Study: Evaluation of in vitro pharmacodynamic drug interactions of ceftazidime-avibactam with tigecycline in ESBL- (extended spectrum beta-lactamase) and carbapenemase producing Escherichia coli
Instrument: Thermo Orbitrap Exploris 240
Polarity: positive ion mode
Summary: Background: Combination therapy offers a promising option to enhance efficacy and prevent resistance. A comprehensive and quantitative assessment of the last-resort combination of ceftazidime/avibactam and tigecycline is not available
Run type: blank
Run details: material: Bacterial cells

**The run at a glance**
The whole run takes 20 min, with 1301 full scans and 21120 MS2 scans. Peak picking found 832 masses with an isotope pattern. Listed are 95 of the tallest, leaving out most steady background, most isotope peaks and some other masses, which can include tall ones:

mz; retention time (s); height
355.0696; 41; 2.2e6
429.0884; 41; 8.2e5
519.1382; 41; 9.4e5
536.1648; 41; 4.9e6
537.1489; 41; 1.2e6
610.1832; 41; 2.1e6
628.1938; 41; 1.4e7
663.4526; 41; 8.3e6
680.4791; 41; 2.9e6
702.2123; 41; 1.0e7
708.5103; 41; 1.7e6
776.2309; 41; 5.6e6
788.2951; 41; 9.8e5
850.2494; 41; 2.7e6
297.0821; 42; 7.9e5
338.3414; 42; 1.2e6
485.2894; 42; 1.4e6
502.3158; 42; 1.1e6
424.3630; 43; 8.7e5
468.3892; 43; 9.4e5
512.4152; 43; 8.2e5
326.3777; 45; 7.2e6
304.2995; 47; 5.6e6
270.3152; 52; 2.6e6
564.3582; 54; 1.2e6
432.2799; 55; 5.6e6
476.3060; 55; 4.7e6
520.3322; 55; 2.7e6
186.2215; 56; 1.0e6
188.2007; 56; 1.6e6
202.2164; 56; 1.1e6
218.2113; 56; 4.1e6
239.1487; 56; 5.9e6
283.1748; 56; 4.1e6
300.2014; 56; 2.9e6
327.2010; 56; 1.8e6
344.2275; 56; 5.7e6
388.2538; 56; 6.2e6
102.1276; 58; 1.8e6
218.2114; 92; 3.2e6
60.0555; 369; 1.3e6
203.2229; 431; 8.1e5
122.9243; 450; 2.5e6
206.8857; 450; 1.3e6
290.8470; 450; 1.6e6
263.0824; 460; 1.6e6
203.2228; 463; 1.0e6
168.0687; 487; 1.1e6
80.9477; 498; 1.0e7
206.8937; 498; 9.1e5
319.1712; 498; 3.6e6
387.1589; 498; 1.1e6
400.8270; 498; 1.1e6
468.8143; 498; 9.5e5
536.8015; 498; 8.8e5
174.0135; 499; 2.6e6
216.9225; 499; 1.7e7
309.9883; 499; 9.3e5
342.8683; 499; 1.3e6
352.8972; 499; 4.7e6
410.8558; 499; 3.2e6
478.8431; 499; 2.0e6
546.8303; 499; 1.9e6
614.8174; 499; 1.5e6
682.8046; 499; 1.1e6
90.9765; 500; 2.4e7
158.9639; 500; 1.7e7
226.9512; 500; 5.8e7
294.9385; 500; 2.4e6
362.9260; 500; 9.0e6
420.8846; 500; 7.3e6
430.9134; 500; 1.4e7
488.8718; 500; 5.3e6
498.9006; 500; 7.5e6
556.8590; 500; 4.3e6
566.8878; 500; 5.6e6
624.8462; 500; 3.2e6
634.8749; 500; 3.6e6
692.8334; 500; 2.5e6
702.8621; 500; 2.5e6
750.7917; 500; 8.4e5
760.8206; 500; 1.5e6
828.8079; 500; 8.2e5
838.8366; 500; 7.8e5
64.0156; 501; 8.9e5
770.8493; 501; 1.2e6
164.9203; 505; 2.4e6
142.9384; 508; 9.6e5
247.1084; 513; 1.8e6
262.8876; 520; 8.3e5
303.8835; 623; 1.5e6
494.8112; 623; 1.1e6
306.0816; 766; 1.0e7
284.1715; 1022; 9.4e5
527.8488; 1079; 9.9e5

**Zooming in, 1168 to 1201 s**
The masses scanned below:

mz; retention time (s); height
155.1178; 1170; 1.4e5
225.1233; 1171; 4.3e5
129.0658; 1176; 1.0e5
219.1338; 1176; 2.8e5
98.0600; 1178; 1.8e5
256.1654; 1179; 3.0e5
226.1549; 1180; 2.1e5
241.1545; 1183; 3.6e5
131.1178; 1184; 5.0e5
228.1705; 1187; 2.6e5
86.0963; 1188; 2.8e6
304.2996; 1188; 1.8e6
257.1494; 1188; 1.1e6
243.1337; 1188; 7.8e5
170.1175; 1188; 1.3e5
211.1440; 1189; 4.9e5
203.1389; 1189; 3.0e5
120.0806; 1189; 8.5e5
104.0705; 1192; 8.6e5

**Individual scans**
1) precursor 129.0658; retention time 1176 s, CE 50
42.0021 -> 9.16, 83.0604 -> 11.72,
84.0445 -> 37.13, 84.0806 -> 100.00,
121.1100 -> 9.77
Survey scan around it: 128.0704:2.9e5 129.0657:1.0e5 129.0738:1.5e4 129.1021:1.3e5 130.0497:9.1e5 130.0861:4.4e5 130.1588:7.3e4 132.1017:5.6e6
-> The ion is C5H9N2O2+. Some main peaks are unassigned, so the spectrum may be mixed. The spectrum may be mixed.

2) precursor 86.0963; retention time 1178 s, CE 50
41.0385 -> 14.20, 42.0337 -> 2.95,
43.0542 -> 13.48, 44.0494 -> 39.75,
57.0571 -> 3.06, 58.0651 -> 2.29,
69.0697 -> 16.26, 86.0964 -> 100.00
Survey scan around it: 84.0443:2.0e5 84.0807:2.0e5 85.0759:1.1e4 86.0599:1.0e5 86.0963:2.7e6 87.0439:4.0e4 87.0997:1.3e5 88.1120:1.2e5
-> The ion is C5H12N+.
Peaks: 41.0385 C3H5+ (loss of C2H7N); 42.0337 C2H4N+ (loss of C3H8); 43.0542 C3H7+ (loss of C2H5N); 44.0494 C2H6N+ (loss of C3H6); 58.0651 C3H8N+ (loss of C2H4); 69.0697 C5H9+ (loss of NH3); 86.0964 C5H12N+ (precursor)

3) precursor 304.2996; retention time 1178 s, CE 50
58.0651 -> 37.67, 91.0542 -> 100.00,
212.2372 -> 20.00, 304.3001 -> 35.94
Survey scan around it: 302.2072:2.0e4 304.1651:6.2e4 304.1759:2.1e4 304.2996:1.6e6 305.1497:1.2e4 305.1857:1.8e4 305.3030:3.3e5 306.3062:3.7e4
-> The ion is C21H38N+.
Peaks: 58.0651 C3H8N+; 91.0542 C7H7+; 212.2372 C14H30N+ (loss of C7H8); 304.3001 C21H38N+ (precursor)

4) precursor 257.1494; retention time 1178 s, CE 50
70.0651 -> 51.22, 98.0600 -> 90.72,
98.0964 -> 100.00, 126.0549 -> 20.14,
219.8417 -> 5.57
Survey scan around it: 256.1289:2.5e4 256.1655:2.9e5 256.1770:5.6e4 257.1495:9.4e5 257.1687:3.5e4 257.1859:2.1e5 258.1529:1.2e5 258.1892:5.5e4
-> Ion C12H21N2O4+, likely [M+H]+ of C12H20N2O4; structure open. Likely class: Carboxylic acids and derivatives.
Peaks: 70.0651 C4H8N+; 98.0600 C5H8NO+; 98.0964 C6H12N+; 126.0549 C6H8NO2+

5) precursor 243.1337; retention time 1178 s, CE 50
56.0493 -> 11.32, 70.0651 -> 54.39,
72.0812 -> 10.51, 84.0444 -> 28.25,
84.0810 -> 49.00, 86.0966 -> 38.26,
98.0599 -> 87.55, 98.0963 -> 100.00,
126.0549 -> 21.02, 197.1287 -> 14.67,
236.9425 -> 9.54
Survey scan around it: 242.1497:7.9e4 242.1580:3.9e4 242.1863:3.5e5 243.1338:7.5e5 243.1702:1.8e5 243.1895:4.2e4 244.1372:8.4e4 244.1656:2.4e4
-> The ion is C11H19N2O4+.
Peaks: 56.0493 C3H6N+; 70.0651 C4H8N+; 72.0812 C4H10N+; 84.0444 C4H6NO+; 84.0810 C5H10N+; 86.0966 C5H12N+; 98.0599 C5H8NO+; 98.0963 C6H12N+; 126.0549 C6H8NO2+; 197.1287 C10H17N2O2+ (loss of CH2O2)

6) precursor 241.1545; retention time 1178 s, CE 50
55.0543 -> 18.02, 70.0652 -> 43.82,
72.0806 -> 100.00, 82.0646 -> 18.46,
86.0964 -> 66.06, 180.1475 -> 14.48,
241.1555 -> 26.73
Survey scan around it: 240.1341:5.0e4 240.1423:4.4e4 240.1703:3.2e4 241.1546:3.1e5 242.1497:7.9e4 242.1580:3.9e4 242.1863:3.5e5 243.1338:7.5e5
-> The ion is C12H21N2O3+.
Peaks: 55.0543 C4H7+; 70.0652 C4H8N+; 72.0806 C4H10N+; 82.0646 C5H8N+; 86.0964 C5H12N+; 241.1555 C12H21N2O3+ (precursor)

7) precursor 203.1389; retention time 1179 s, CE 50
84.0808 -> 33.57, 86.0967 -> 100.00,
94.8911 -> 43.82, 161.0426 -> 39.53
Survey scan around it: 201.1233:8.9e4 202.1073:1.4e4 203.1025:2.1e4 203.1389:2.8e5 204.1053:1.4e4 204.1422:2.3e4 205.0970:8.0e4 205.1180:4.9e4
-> The ion is C9H19N2O3+.
Peaks: 84.0808 C5H10N+; 86.0967 C5H12N+

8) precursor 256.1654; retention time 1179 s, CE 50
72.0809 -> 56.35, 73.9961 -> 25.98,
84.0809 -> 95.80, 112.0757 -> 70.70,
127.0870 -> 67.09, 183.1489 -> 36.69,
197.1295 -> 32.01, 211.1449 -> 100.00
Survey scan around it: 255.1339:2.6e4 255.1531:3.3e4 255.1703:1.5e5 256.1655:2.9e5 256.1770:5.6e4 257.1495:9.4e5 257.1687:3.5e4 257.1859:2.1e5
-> The ion is C12H22N3O3+.
Peaks: 72.0809 C4H10N+; 84.0809 C5H10N+; 112.0757 C6H10NO+; 127.0870 C6H11N2O+; 183.1489 C10H19N2O+ (loss of C2H3NO2); 211.1449 C11H19N2O2+ (loss of CH3NO)

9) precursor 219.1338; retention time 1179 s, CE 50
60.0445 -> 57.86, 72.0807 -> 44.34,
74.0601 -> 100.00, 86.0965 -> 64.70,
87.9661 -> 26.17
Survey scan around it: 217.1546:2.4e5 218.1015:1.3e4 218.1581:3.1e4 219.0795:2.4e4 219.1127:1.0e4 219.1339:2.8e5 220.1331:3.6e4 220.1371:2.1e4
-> Ion C9H19N2O4+, likely [M+H]+ of C9H18N2O4; structure open.
Peaks: 60.0445 C2H6NO+; 72.0807 C4H10N+; 74.0601 C3H8NO+; 86.0965 C5H12N+

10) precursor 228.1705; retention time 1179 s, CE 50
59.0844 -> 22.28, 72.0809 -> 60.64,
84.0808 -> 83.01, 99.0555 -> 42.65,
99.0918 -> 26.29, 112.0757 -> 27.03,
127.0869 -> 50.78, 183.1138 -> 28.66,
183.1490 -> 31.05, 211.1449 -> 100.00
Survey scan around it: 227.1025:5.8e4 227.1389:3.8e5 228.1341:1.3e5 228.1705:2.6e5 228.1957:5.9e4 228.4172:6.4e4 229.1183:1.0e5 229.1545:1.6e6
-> The ion is C11H22N3O2+.
Peaks: 72.0809 C4H10N+; 84.0808 C5H10N+; 99.0555 C4H7N2O+; 99.0918 C5H11N2+; 112.0757 C6H10NO+; 127.0869 C6H11N2O+; 183.1490 C10H19N2O+ (loss of CH3NO); 211.1449 C11H19N2O2+ (loss of NH3)

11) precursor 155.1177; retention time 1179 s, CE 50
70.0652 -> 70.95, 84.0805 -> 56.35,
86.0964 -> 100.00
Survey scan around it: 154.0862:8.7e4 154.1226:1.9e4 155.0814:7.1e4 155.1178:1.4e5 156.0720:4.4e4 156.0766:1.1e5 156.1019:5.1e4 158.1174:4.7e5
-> The ion is C8H15N2O+.
Peaks: 70.0652 C4H8N+ (loss of C4H7NO); 84.0805 C5H10N+ (loss of C3H5NO); 86.0964 C5H12N+ (loss of C3H3NO)

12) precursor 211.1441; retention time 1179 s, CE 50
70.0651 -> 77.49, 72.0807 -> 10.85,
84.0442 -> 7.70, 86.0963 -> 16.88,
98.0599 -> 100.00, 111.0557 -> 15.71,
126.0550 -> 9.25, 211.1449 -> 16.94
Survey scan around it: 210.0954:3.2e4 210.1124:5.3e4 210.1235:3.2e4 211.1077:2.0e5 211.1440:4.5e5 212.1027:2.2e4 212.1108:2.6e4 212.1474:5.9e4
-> The ion is C11H19N2O2+.
Peaks: 70.0651 C4H8N+; 72.0807 C4H10N+; 84.0442 C4H6NO+; 86.0963 C5H12N+; 98.0599 C5H8NO+; 111.0557 C5H7N2O+; 126.0550 C6H8NO2+ (loss of C5H11N); 211.1449 C11H19N2O2+ (precursor)

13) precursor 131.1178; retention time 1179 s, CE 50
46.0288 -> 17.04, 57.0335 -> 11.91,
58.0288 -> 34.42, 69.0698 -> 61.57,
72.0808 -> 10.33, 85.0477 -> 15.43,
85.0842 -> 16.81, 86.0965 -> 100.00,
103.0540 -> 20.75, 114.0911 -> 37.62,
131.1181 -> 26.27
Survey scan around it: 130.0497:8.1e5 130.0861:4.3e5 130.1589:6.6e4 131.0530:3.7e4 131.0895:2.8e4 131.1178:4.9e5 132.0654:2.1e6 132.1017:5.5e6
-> Ion C6H15N2O+, likely [M+H]+ of C6H14N2O; structure open.
Peaks: 46.0288 CH4NO+ (loss of C5H11N); 57.0335 C3H5O+ (loss of C3H10N2); 58.0288 C2H4NO+ (loss of C4H11N); 69.0698 C5H9+ (loss of CH6N2O); 72.0808 C4H10N+ (loss of C2H5NO); 86.0965 C5H12N+ (loss of CH3NO); 114.0911 C6H12NO+ (loss of NH3); 131.1181 C6H15N2O+ (precursor)
Chance of each structure for C6H14N2O [M+H]+: N-(5-aminopentyl)formamide, NCCCCCNC=O (45%); not listed (55%)

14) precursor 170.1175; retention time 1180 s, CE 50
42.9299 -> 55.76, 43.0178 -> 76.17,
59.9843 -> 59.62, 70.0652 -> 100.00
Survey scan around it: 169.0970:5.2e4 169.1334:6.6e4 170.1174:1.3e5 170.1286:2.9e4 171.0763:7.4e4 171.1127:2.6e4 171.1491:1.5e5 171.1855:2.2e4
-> The ion is C9H16NO2+.
Peaks: 43.0178 C2H3O+; 70.0652 C4H8N+

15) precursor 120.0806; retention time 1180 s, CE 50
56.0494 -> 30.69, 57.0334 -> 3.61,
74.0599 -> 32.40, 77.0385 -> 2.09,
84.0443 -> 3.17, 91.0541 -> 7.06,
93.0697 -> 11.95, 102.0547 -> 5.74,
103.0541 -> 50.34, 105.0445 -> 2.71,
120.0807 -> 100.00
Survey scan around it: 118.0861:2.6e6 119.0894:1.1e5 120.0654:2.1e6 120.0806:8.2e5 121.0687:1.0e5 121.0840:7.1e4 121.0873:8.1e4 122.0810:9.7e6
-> The ion is C8H10N+. May be an in-source fragment.
Peaks: 56.0494 C3H6N+ (loss of C5H4); 77.0385 C6H5+ (loss of C2H5N); 91.0541 C7H7+ (loss of CH3N); 93.0697 C7H9+ (loss of HCN); 103.0541 C8H7+ (loss of NH3); 120.0807 C8H10N+ (precursor)

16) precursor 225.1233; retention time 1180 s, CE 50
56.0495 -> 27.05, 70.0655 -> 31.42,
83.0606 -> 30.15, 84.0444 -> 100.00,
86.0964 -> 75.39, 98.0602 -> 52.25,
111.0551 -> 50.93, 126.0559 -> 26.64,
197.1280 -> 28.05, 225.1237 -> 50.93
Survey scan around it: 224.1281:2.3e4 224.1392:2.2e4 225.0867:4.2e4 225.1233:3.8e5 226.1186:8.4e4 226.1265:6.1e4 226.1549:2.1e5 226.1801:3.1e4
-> The ion is C11H17N2O3+.
Peaks: 56.0495 C3H6N+; 70.0655 C4H8N+; 83.0606 C4H7N2+; 84.0444 C4H6NO+; 86.0964 C5H12N+; 98.0602 C5H8NO+; 111.0551 C5H7N2O+; 197.1280 C10H17N2O2+ (loss of CO); 225.1237 C11H17N2O3+ (precursor)

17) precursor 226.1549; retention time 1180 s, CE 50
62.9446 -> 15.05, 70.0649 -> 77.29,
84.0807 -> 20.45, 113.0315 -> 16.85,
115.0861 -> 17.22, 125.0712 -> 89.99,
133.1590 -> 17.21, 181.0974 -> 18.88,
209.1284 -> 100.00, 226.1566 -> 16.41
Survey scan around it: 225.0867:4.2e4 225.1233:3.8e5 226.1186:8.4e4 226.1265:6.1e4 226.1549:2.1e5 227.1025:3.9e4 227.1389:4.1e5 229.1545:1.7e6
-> The ion is C11H20N3O2+.
Peaks: 70.0649 C4H8N+; 84.0807 C5H10N+; 115.0861 C5H11N2O+; 125.0712 C6H9N2O+; 181.0974 C9H13N2O2+ (loss of C2H7N); 209.1284 C11H17N2O2+ (loss of NH3); 226.1566 C11H20N3O2+ (precursor)

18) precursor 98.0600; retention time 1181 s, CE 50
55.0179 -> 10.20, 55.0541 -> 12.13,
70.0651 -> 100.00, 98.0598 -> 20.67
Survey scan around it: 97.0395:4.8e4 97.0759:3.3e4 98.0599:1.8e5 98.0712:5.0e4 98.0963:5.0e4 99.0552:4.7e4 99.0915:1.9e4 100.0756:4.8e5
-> The ion is C5H8NO+. May be an in-source fragment.
Peaks: 55.0179 C3H3O+ (loss of C2H5N); 55.0541 C4H7+ (loss of HNCO); 70.0651 C4H8N+ (loss of CO); 98.0598 C5H8NO+ (precursor)

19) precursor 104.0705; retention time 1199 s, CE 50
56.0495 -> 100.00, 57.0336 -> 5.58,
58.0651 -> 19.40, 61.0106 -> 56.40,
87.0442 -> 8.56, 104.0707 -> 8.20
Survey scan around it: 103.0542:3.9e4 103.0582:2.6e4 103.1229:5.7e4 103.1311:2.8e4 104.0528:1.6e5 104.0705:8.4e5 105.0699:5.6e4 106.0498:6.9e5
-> Ion C4H10NO2+, likely [M+H]+ of C4H9NO2; structure open.
Peaks: 56.0495 C3H6N+ (loss of CH4O2); 57.0336 C3H5O+ (loss of CH5NO); 58.0651 C3H8N+ (loss of CH2O2); 87.0442 C4H7O2+ (loss of NH3); 104.0707 C4H10NO2+ (precursor)
Chance of each structure for C4H9NO2 [M+H]+: (3-aminooxetan-3-yl)methanol, NC1(CO)COC1 (11%); not listed (89%)

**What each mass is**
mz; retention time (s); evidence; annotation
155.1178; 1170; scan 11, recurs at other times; C8H15N2O+ (perhaps background, or a peak's tail)
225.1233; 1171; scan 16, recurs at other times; C11H17N2O3+ (perhaps background, or a peak's tail)
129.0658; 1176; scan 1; probably C5H9N2O2+ (the spectrum may be mixed)
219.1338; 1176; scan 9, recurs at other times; probably C9H18N2O4 [M+H]+ (perhaps background, or a peak's tail)
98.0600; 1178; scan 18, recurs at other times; C5H8NO+ (perhaps background, or a peak's tail)
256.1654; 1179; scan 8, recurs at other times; C12H22N3O3+ (perhaps background, or a peak's tail)
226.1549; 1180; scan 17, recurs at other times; C11H20N3O2+ (perhaps background, or a peak's tail)
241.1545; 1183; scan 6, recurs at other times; C12H21N2O3+ (perhaps background, or a peak's tail)
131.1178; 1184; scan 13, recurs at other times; probably C6H14N2O [M+H]+ (perhaps background, or a peak's tail)
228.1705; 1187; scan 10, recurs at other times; C11H22N3O2+ (perhaps background, or a peak's tail)
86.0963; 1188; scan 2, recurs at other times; C5H12N+ (perhaps background, or a peak's tail)
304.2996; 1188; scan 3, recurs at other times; C21H38N+ (perhaps background, or a peak's tail)
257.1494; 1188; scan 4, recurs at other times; probably C12H20N2O4 [M+H]+ (perhaps background, or a peak's tail)
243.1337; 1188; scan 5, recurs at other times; C11H19N2O4+ (perhaps background, or a peak's tail)
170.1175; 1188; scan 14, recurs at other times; C9H16NO2+ (perhaps background, or a peak's tail)
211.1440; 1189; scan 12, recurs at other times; C11H19N2O2+ (perhaps background, or a peak's tail)
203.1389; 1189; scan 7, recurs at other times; C9H19N2O3+ (perhaps background, or a peak's tail)
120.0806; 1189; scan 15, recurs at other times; C8H10N+ (perhaps background, or a peak's tail)
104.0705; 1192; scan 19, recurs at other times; probably C4H9NO2 [M+H]+ (perhaps background, or a peak's tail)